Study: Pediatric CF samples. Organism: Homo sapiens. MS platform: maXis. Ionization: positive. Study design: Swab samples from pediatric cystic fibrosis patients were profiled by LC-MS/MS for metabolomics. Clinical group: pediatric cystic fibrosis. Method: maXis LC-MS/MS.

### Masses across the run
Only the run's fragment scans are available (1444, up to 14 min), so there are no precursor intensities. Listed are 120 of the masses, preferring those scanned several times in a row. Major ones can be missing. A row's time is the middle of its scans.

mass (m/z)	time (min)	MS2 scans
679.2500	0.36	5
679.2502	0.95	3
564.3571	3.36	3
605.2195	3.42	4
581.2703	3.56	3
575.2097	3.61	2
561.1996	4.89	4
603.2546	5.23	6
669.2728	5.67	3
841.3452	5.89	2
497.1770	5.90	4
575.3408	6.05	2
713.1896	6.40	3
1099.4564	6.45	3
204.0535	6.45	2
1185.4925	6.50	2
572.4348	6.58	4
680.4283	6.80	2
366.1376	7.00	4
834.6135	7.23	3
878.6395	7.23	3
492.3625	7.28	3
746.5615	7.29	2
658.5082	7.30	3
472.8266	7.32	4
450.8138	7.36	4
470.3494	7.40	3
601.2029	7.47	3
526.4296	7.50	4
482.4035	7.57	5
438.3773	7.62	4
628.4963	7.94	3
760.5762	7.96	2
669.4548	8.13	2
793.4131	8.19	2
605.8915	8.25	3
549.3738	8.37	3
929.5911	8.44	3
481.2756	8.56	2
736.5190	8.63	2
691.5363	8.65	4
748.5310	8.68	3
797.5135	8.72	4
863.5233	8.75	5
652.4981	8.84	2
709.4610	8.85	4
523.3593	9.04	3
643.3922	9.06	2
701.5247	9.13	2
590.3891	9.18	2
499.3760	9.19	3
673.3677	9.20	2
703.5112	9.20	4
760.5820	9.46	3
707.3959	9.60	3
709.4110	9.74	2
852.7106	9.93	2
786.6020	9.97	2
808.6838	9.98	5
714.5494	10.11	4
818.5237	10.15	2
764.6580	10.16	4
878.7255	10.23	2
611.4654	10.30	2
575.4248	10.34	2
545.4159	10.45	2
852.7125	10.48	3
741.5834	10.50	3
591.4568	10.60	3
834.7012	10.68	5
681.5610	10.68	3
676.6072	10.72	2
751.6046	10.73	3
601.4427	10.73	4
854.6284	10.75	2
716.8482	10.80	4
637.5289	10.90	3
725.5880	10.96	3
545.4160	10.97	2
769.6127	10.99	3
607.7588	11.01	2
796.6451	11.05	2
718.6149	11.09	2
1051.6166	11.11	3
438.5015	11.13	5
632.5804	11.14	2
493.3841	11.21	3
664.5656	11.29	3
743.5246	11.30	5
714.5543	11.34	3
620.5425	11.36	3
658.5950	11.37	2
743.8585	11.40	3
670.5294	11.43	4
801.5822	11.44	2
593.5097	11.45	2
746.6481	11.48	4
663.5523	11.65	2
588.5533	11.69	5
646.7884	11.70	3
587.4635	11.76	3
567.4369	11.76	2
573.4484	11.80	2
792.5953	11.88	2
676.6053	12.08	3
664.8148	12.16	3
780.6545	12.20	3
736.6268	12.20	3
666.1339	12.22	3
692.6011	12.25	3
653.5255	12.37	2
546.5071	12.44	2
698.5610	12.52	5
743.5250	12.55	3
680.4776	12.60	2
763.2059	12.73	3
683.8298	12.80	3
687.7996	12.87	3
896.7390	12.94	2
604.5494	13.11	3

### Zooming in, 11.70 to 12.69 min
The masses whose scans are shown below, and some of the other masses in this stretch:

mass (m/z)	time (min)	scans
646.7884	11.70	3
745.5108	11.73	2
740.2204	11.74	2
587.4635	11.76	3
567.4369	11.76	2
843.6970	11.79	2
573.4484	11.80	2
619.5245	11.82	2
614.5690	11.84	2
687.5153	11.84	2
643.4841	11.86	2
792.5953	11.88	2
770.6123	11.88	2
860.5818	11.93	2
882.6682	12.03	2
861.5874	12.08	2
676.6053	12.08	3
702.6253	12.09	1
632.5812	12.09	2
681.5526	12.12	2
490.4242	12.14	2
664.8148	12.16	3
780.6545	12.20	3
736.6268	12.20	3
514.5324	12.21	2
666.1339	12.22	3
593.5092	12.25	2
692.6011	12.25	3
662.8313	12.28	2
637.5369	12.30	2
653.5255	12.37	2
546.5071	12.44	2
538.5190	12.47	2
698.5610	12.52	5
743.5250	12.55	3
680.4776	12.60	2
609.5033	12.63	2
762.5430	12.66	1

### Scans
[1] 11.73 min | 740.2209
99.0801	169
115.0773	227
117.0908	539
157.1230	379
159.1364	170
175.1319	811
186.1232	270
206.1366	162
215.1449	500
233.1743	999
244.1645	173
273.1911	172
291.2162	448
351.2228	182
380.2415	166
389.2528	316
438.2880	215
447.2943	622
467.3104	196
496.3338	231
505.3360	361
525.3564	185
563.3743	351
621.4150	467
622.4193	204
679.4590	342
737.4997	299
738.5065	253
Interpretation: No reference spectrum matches. Formula: undetermined. Fragments with one fitting formula: 117.0908 C6H13O2+, 99.0801 C6H11O+.

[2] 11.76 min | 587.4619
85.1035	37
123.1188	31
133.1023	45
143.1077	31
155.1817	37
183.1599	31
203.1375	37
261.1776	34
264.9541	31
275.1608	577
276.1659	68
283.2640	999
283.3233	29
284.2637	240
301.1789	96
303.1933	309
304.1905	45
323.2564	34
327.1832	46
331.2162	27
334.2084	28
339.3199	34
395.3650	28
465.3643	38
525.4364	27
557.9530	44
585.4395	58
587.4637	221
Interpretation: Best ion formula, uncertain: C37H63O5+. A better scan would help confirm this.

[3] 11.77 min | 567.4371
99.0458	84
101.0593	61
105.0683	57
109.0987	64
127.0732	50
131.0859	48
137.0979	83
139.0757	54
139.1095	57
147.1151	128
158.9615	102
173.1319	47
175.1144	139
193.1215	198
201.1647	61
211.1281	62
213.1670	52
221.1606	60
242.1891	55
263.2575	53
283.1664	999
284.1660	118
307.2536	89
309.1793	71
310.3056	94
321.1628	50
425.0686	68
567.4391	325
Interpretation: Best ion formula, uncertain: C37H59O4+. A better scan would help confirm this. Some main peaks are unassigned, so the spectrum may be mixed.

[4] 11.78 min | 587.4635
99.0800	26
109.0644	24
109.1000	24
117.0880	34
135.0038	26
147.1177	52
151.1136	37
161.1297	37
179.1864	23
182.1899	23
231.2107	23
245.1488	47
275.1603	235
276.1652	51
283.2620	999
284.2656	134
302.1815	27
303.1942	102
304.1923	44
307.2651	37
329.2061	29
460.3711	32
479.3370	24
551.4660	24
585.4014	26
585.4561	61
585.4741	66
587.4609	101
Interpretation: Best ion formula, uncertain: C37H63O5+. A better scan would help confirm this. (p = 0.89).
Peaks:
m/z 283.2620 C18H35O2+
m/z 303.1942 C19H27O3+

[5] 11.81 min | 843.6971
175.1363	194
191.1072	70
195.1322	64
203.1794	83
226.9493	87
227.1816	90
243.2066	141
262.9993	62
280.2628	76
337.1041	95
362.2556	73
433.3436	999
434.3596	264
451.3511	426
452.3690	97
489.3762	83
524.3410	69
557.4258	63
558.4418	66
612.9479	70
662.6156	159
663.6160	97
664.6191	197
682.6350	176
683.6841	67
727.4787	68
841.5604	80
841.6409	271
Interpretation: Best ion formula, uncertain: C58H92NaO2+. A better scan would help confirm this. (p = 0.83).
Peaks:
m/z 203.1794 C15H23+
m/z 451.3511 C29H48NaO2+

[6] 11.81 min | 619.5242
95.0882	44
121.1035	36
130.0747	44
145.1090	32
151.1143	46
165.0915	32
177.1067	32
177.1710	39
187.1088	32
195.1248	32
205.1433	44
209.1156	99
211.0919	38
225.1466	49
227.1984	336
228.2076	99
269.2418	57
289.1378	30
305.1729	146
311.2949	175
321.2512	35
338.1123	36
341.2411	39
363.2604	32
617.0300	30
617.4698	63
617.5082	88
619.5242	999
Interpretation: Best ion formula, uncertain: C39H71O5+. A better scan would help confirm this.

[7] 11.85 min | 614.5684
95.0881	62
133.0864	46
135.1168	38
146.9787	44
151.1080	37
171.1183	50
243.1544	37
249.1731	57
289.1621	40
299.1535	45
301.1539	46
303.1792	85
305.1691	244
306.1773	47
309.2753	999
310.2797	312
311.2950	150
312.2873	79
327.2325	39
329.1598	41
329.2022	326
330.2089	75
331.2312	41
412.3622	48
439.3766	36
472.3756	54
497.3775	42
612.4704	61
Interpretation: Best ion formula, uncertain: C37H76NO5+. Some main peaks are unassigned, so the spectrum may be mixed.

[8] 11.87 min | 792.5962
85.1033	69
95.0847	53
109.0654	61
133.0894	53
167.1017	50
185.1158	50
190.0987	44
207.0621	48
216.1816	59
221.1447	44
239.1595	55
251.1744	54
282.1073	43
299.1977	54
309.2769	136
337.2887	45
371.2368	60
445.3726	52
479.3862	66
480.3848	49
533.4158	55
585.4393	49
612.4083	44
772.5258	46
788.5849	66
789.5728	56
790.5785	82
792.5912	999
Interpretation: Best ion formula, uncertain: C44H83NNaO9+. Another ion of the same compound would help confirm this.

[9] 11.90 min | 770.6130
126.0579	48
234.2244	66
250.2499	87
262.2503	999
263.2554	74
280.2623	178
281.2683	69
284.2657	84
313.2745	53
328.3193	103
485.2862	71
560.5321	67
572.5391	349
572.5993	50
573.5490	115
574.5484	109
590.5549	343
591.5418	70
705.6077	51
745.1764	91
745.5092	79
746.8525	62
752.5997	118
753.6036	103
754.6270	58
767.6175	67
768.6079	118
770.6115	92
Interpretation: Ion formula C44H84NO9+; adduct and structure open. A better scan would help confirm this.

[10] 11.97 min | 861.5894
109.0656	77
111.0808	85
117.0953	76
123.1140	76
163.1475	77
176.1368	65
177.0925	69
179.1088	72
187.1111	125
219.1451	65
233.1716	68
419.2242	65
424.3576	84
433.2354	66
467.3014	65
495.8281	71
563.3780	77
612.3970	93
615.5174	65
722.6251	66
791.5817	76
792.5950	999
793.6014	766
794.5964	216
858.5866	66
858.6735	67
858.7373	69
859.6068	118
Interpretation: Best ion formula, uncertain: C46H85O14+. (p = 0.57).
Peaks:
m/z 111.0808 C7H11O+
m/z 163.1475 C12H19+
m/z 187.1111 C13H15O+
m/z 419.2242 C20H35O9+
m/z 433.2354 C28H33O4+
m/z 467.3014 C26H43O7+
m/z 563.3780 C29H55O10+
m/z 615.5174 C36H71O7+
m/z 791.5817 C43H83O12+

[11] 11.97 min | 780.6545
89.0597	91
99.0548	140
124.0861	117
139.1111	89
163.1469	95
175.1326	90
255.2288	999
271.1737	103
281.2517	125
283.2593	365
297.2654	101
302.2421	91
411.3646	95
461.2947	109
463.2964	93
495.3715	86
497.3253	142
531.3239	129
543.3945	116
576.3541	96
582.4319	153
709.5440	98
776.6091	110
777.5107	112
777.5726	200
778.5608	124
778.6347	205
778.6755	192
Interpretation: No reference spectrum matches. Formula: undetermined. Fragments with one fitting formula: 163.1469 C12H19+, 124.0861 C6H10N3+, 99.0548 C4H7N2O+, 89.0597 C4H9O2+.

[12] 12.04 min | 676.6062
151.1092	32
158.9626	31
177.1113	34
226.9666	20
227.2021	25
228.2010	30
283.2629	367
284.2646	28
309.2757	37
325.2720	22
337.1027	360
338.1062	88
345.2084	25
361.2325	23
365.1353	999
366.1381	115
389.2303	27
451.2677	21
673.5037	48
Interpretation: Best ion formula, uncertain: C39H82NO7+.

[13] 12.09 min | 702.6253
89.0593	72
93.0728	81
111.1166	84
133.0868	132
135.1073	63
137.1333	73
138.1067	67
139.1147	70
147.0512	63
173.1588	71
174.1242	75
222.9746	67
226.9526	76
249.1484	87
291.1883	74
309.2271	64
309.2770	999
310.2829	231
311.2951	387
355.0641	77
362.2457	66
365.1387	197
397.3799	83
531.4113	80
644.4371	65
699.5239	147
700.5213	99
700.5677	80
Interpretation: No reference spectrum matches. Ranked ion formulas (unconfirmed): C41H84NO7+, score 0.12. Fragments with one fitting formula: 111.1166 C8H15+, 89.0593 C4H9O2+.

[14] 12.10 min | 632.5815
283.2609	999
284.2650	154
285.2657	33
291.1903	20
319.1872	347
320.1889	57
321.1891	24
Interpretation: Tentatively CCCCCCCCCCCCCCCC(=O)OCCOCCOCCOCCOCCCCCCCCCCCCC or a related isomer (C37H74O6, [M+NH4]+). (p = 0.52). Likely class: Fatty Acyls.
Structure candidates for C37H74O6 [M+NH4]+, most likely first:
CCCCCCCCCCCCCCCC(=O)OCCOCCOCCOCCOCCCCCCCCCCCCC (39%)
something else (61%)
Peaks:
m/z 283.2609 C18H35O2+

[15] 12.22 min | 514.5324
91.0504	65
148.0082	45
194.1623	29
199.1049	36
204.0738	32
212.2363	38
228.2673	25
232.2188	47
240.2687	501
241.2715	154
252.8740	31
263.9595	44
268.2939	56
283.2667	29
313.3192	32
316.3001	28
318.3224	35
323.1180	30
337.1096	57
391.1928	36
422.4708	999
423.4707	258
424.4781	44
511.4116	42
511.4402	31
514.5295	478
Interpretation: Ion formula C36H68N+; adduct and structure open. (p = 0.93). Likely class: Benzene and substituted derivatives.
Peaks:
m/z 240.2687 C16H34N+
m/z 422.4708 C29H60N+
m/z 514.5295 C36H68N+ (precursor)

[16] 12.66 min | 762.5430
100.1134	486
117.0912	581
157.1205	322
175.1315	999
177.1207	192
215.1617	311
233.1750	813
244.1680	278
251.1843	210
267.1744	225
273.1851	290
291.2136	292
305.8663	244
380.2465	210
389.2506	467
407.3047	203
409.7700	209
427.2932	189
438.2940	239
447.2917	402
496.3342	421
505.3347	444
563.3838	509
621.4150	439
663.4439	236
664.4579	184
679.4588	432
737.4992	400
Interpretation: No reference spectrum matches. Formula: undetermined. Fragments with one fitting formula: 117.0912 C6H13O2+.

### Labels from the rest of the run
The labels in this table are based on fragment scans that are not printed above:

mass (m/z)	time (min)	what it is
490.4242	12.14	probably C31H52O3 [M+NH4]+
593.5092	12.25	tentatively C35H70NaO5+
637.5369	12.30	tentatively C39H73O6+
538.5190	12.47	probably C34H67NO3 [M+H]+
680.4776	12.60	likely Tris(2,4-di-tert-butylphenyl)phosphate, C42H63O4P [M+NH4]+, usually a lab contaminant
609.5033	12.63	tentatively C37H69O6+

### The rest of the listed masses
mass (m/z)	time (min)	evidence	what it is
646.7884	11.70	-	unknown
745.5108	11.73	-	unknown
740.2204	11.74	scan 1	unknown
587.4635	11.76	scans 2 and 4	tentatively C37H63O5+
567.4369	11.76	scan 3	tentatively C37H59O4+ (the spectrum may be mixed)
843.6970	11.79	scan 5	tentatively C58H92NaO2+
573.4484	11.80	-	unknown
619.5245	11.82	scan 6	tentatively C39H71O5+
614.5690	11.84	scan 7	tentatively C37H76NO5+ (the spectrum may be mixed)
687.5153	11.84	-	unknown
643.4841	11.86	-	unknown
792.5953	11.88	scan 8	tentatively C44H83NNaO9+
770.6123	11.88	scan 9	probably C44H84NO9+
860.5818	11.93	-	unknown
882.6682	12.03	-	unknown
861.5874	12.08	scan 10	tentatively C46H85O14+
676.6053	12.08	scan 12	tentatively C39H82NO7+
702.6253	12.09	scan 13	unknown
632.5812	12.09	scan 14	tentatively CCCCCCCCCCCCCCCC(=O)OCCOCCOCCOCCOCCCCCCCCCCCCC or an isomer, C37H74O6 [M+NH4]+, usually a lab contaminant
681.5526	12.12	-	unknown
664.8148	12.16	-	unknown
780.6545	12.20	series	probably an ethoxylated polymer, in a series 44.026 Da apart in neutral mass
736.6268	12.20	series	probably an ethoxylated polymer, in a series 44.026 Da apart in neutral mass
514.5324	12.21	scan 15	C36H68N+
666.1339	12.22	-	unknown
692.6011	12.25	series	probably an ethoxylated polymer, in a series 44.026 Da apart in neutral mass
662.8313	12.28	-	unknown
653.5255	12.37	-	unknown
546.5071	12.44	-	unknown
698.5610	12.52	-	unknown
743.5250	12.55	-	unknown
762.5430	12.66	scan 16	unknown